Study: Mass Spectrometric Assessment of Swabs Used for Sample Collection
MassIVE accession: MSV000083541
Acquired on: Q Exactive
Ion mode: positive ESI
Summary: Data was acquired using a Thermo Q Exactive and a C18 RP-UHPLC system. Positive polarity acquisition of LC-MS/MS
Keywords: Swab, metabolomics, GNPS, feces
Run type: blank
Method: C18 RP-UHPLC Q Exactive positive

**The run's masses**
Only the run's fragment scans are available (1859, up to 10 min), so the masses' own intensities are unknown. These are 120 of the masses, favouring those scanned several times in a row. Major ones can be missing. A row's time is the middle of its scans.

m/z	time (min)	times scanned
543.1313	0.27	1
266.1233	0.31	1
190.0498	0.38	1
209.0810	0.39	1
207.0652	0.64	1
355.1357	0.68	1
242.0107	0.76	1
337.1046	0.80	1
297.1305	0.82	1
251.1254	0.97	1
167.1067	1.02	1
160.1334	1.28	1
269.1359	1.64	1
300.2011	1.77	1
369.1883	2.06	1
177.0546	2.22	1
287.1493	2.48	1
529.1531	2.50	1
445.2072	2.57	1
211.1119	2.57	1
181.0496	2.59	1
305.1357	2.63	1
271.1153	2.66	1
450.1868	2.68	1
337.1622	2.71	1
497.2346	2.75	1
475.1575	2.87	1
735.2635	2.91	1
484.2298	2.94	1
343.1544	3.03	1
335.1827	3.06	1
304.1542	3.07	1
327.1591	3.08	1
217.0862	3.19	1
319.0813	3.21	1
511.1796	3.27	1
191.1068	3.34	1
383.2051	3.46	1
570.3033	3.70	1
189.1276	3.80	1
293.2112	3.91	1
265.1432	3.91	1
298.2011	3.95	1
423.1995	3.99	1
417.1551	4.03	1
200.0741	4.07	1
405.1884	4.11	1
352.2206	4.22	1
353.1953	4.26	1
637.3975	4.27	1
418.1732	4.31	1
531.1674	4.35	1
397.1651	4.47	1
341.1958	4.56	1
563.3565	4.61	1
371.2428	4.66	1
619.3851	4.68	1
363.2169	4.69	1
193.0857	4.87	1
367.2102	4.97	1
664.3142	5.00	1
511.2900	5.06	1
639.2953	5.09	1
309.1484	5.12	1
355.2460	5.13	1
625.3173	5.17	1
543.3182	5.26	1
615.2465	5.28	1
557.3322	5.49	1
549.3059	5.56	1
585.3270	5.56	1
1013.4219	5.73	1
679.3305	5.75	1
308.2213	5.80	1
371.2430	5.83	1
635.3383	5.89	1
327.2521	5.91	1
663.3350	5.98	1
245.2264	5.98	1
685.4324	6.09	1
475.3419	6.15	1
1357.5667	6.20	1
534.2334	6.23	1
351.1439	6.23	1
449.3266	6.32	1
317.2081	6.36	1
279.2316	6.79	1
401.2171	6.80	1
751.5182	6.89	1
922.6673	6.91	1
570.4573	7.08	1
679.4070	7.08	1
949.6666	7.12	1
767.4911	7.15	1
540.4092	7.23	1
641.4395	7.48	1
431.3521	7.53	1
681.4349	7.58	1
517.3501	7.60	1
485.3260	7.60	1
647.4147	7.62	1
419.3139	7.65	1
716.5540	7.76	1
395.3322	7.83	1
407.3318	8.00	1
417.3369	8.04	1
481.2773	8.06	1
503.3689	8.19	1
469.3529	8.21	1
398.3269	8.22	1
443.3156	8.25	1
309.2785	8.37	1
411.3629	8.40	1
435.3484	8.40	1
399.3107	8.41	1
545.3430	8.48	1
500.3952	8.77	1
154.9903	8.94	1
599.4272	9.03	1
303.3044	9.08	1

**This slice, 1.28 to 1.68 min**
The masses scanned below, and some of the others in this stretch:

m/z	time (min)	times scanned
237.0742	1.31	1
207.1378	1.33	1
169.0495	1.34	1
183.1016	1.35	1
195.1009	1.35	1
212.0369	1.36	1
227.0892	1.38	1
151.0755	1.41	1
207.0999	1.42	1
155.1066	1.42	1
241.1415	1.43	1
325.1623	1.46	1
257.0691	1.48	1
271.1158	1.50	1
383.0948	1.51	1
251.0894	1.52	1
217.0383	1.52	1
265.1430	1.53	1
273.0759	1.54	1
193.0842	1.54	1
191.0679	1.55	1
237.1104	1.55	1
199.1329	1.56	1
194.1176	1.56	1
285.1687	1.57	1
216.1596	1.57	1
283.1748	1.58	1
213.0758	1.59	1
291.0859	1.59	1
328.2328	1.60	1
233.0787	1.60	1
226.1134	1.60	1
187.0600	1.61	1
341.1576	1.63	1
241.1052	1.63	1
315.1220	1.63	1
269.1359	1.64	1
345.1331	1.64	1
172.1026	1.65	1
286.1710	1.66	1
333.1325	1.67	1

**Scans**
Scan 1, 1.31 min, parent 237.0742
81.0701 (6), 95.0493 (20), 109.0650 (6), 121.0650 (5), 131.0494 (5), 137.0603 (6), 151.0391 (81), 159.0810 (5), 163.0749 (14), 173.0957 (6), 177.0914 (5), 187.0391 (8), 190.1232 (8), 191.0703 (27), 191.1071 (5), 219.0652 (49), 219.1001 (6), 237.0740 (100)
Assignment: Best ion formula, uncertain: C10H14NaO5+. Another ion of the same compound would help confirm this.
Peak assignments: 81.0701 C6H9+ | 95.0493 C6H7O+ | 109.0650 C7H9O+ | 121.0650 C8H9O+ | 131.0494 C9H7O+ | 137.0603 C8H9O2+ | 151.0391 C8H7O3+ | 163.0749 C10H11O2+ | 237.0740 precursor

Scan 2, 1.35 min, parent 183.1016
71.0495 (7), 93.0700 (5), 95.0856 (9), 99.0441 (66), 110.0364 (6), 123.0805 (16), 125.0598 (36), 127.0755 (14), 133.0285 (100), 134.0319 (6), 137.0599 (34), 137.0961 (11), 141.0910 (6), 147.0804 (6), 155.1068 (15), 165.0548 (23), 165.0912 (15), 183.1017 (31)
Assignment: Ion C10H15O3+, likely [M+H]+ of C10H14O3; structure open.
Peak assignments: 71.0495 C4H7O+ | 93.0700 C7H9+ (C3H6O3 lost) | 95.0856 C7H11+ (C3H4O3 lost) | 99.0441 C5H7O2+ (C5H8O lost) | 123.0805 C8H11O+ (C2H4O2 lost) | 125.0598 C7H9O2+ (C3H6O lost) | 127.0755 C7H11O2+ (C3H4O lost) | 137.0599 C8H9O2+ (C2H6O lost) | 137.0961 C9H13O+ (CH2O2 lost) | 141.0910 C8H13O2+ (C2H2O lost) | 147.0804 C10H11O+ (2 H2O lost) | 155.1068 C9H15O2+ (CO lost) | 165.0912 C10H13O2+ (H2O lost) | 183.1017 precursor

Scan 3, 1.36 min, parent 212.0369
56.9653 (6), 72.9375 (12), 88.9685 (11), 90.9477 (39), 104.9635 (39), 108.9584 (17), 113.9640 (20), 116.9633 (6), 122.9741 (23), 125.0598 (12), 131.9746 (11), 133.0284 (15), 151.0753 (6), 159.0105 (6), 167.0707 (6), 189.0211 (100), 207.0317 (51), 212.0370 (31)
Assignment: Reads as iron adduct ion (FeC8H14NO2+).

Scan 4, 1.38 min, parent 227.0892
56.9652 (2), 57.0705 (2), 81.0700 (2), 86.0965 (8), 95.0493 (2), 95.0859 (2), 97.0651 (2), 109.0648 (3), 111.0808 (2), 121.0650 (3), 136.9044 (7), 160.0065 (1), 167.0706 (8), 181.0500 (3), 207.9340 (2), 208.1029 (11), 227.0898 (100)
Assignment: Small ions: 111.0808 C7H11O+, 97.0651 C6H9O+, 95.0859 C7H11+, 81.0700 C6H9+, 57.0705 C4H9+. No confident formula. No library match.

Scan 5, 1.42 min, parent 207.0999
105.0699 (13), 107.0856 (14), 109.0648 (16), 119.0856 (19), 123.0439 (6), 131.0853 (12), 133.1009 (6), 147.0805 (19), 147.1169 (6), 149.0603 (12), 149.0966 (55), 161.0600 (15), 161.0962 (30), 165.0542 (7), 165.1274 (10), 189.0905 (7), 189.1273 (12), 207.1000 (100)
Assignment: Best ion formula, uncertain: C10H16NaO3+.
Peak assignments: 105.0699 C8H9+ | 107.0856 C8H11+ | 109.0648 C7H9O+ (C3H7NaO2 lost) | 119.0856 C9H11+ | 123.0439 C7H7O2+ | 131.0853 C10H11+ | 147.0805 C10H11O+ | 149.0966 C10H13O+ | 207.1000 precursor

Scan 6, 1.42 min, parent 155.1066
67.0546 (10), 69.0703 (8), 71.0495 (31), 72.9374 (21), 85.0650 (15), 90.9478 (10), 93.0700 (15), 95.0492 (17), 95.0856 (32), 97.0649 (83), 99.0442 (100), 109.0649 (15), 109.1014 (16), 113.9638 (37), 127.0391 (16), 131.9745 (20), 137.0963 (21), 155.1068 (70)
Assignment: Ion C9H15O2+, likely [M+H]+ of C9H14O2; structure open.
Peak assignments: 67.0546 C5H7+ (C4H8O2 lost) | 69.0703 C5H9+ (C4H6O2 lost) | 71.0495 C4H7O+ (C5H8O lost) | 85.0650 C5H9O+ (C4H6O lost) | 93.0700 C7H9+ (C2H6O2 lost) | 95.0492 C6H7O+ (C3H8O lost) | 95.0856 C7H11+ (C2H4O2 lost) | 97.0649 C6H9O+ (C3H6O lost) | 99.0442 C5H7O2+ (C4H8 lost) | 109.0649 C7H9O+ (C2H6O lost) | 109.1014 C8H13+ (CH2O2 lost) | 137.0963 C9H13O+ (H2O lost) | 155.1068 precursor

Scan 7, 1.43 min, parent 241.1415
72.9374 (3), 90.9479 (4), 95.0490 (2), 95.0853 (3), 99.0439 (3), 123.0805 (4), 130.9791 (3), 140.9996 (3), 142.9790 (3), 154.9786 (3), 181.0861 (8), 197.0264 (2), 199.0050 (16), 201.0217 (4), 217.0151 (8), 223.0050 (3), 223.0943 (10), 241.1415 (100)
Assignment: Small ions: 123.0805 C8H11O+, 95.0853 C7H11+. No confident formula. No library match.

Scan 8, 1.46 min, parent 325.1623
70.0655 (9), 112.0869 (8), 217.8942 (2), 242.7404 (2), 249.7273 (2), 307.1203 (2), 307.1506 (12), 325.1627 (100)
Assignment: Tentative formulas, best first: C13H21N6O4+ 0.69. The first would be C13H20N6O4 as [M+H]+. Assuming C13H21N6O4+: fragments: 307.1506 C13H19N6O3+, 112.0869 C5H10N3+, 70.0655 C4H8N+. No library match.

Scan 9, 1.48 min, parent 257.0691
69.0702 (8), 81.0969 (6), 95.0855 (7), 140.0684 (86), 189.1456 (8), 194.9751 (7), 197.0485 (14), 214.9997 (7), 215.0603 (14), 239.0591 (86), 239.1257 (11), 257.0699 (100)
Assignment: Neutral losses: H2O to 239.0591, C2H4O2 to 197.0485. Small ions: 95.0855 C7H11+, 69.0702 C5H9+. No confident formula. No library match.

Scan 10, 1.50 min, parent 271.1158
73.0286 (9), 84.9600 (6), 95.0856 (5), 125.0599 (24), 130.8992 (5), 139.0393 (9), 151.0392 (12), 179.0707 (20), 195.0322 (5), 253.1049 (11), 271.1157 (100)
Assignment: Neutral losses: H2O to 253.1049. Tentative formulas, best first: C11H20NaO6+ 0.52. The first would be C11H20O6 as [M+Na]+. Assuming C11H20NaO6+: assigned ions: 253.1049 C11H18NaO5+, 179.0707 C10H11O3+, 151.0392 C8H7O3+, 139.0393 C7H7O3+, 125.0599 C7H9O2+, 95.0856 C7H11+, 73.0286 C3H5O2+. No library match.

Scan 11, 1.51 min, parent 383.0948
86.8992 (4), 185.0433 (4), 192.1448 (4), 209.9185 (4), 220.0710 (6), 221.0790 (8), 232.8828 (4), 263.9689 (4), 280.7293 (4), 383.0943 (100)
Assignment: Best ion formula, uncertain: C15H20NaO10+.

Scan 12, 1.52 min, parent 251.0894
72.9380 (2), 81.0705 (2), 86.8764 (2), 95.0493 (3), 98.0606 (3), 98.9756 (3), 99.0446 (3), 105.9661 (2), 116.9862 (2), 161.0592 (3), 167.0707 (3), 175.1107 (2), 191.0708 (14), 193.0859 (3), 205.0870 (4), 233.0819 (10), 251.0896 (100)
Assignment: Composition C11H16NaO5+; not identified further. Another ion of the same compound would help confirm this.
Peak assignments: 81.0705 C6H9+ | 95.0493 C6H7O+ | 99.0446 C5H7O2+ | 161.0592 C10H9O2+ | 167.0707 C9H11O3+ (C2H5NaO2 lost) | 191.0708 C11H11O3+ | 193.0859 C11H13O3+ | 251.0896 precursor

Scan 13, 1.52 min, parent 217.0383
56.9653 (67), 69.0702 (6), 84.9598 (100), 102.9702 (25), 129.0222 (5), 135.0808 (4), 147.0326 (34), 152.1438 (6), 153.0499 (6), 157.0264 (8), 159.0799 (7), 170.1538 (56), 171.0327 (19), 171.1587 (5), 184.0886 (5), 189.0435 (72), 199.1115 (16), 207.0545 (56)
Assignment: Reads as calcium adduct ion (CaC7H13O5+).

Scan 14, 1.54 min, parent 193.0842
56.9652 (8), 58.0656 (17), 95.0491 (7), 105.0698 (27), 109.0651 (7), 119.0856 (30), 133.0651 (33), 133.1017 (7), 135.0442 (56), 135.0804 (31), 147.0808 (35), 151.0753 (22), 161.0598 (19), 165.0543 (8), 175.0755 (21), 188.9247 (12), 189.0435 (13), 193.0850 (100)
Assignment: Best ion formula, uncertain: C9H14NaO3+. The call may need more than this one scan.

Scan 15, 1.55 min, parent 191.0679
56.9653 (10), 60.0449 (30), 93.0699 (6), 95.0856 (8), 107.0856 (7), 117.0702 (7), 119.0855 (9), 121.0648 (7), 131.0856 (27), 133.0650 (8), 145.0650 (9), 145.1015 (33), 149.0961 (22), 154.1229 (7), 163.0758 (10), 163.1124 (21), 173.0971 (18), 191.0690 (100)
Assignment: Composition C9H12NaO3+; not identified further. Another ion of the same compound would help confirm this.

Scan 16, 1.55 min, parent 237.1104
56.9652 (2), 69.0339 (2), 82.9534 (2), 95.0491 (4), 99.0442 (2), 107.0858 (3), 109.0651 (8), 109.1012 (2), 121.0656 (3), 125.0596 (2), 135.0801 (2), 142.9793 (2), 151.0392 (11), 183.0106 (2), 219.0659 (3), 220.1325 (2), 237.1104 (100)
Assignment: Small ions: 109.1012 C8H13+, 109.0651 C7H9O+, 107.0858 C8H11+, 99.0442 C5H7O2+, 95.0491 C6H7O+, 69.0339 C4H5O+. No confident formula. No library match.

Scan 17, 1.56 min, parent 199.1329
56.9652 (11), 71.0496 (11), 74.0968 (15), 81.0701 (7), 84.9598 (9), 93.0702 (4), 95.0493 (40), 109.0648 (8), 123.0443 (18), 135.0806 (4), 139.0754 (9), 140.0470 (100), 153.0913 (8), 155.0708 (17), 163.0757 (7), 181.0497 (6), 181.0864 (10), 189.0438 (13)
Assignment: Ion C11H19O3+, likely [M+H]+ of C11H18O3; structure open.

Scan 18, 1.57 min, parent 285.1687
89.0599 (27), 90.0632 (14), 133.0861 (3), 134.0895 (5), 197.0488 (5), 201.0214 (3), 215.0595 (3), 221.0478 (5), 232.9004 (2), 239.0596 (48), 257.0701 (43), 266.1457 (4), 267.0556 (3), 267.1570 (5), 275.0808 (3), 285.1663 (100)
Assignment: Best ion formula, uncertain: C13H26NaO5+.

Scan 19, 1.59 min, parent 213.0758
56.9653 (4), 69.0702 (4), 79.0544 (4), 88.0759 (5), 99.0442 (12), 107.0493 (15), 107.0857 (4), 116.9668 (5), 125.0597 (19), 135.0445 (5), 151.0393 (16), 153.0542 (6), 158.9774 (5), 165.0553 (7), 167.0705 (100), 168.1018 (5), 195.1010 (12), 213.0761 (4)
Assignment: Ion C10H13O5+, likely [M+H]+ of C10H12O5; structure open.
Peak assignments: 69.0702 C5H9+ | 79.0544 C6H7+ | 99.0442 C5H7O2+ | 107.0493 C7H7O+ | 107.0857 C8H11+ | 125.0597 C7H9O2+ (C3H4O3 lost) | 135.0445 C8H7O2+ (C2H6O3 lost) | 151.0393 C8H7O3+ (C2H6O2 lost) | 153.0542 C8H9O3+ (C2H4O2 lost) | 165.0553 C9H9O3+ (CH4O2 lost) | 167.0705 C9H11O3+ (CH2O2 lost) | 213.0761 precursor

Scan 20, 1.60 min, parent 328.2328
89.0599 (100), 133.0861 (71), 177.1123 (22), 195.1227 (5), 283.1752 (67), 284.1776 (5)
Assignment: Tentatively CCOCCOCCOCCOCCOCCOCCO (C14H30O7, [M+NH4]+). Likely class: Organooxygen compounds.
Peak assignments: 89.0599 C4H9O2+ | 177.1123 C8H17O4+ | 195.1227 C8H19O5+ | 283.1752 C12H27O7+ (C2H7N lost)
Possible structures for C14H30O7 [M+NH4]+ (probability): CCOCCOCCOCCOCCOCCOCCO (0.63) | other (0.37)

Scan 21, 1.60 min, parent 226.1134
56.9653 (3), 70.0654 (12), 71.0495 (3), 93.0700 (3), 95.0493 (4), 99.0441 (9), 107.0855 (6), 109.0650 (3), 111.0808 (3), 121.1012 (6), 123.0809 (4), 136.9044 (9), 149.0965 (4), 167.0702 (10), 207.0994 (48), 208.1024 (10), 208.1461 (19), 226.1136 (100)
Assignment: Small ions: 149.0965 C10H13O+. No confident formula. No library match.

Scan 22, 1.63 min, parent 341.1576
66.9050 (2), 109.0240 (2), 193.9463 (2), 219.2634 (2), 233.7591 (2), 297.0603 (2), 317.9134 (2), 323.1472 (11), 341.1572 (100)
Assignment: Best ion formula, uncertain: C15H26NaO7+. This scan alone may not settle the call.

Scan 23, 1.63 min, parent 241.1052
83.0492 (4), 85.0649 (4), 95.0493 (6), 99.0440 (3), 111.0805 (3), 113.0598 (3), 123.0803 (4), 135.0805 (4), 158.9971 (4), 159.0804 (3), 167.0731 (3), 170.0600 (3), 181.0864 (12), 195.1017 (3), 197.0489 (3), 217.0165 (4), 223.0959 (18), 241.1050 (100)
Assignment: Neutral losses: H2O to 223.0959. Small ions: 135.0805 C9H11O+, 113.0598 C6H9O2+, 111.0805 C7H11O+, 85.0649 C5H9O+, 83.0492 C5H7O+. Tentative formulas, best first: C11H14N4NaO+ 0.08. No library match.

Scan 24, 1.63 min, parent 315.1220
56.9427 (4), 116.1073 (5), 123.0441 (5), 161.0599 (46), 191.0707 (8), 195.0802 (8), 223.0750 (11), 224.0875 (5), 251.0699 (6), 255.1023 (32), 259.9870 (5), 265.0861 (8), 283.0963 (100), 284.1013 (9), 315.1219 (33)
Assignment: Neutral losses: CH4O to 283.0963, C2H4O2 to 255.1023. Tentative formulas, best first: C18H19O5+ 0.88. The first would be C18H18O5 as [M+H]+. Assuming C18H19O5+: assigned product ions: 283.0963 C17H15O4+, 265.0861 C17H13O3+, 255.1023 C16H15O3+, 251.0699 C16H11O3+, 223.0750 C15H11O2+, 195.0802 C14H11O+, 191.0707 C11H11O3+, 161.0599 C10H9O2+, 123.0441 C7H7O2+. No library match.

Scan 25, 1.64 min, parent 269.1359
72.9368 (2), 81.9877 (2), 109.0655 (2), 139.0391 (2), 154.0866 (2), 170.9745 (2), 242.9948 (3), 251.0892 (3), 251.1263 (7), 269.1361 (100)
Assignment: Neutral losses: H2O to 251.1263. No confident formula. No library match.

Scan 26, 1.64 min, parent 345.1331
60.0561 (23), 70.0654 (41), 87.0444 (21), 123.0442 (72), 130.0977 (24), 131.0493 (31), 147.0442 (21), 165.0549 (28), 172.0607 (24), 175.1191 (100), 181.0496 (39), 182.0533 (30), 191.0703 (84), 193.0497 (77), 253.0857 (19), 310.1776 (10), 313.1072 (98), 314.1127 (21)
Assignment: Neutral losses: CH4O to 313.1072. Small ions: 130.0977 C5H12N3O+, 123.0442 C7H7O2+, 87.0444 C4H7O2+, 70.0654 C4H8N+. Commonly read as 70.0654 (proline immonium), though other structures fit. No confident formula. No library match.

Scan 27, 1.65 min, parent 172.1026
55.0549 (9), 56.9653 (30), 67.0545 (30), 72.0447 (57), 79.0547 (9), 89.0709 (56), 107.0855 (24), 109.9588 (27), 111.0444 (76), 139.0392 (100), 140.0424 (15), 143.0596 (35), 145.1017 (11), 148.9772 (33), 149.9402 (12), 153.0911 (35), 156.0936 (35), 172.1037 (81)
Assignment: No confident formula. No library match.

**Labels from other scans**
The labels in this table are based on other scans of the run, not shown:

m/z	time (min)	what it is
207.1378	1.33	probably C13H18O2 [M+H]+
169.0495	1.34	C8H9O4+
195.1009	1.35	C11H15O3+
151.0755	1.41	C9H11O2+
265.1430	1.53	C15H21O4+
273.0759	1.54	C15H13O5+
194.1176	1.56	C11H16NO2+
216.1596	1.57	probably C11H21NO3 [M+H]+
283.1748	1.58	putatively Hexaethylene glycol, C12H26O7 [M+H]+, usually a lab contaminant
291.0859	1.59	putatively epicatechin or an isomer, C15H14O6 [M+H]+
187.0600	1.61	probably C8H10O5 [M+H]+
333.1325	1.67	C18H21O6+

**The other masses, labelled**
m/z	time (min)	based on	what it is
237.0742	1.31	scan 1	tentatively C10H14NaO5+
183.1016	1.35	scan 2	probably C10H14O3 [M+H]+
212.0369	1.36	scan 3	probably an iron adduct ion
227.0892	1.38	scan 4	unknown
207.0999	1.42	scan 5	tentatively C10H16NaO3+
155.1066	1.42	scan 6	probably C9H14O2 [M+H]+
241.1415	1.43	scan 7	unknown
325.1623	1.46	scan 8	unknown
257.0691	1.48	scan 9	unknown
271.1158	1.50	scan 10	unknown
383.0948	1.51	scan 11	tentatively C15H20NaO10+
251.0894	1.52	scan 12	probably C11H16NaO5+
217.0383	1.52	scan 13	probably a calcium adduct ion
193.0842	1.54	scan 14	tentatively C9H14NaO3+
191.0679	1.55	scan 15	probably C9H12NaO3+
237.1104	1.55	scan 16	unknown
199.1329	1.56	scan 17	probably C11H18O3 [M+H]+
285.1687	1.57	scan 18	tentatively C13H26NaO5+
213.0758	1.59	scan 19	probably C10H12O5 [M+H]+
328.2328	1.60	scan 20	tentatively CCOCCOCCOCCOCCOCCOCCO, C14H30O7 [M+NH4]+, usually a lab contaminant
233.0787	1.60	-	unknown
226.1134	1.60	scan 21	unknown
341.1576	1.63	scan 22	tentatively C15H26NaO7+
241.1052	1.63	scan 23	unknown
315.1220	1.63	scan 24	unknown
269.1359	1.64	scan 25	unknown
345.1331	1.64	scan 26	unknown
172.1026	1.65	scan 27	unknown
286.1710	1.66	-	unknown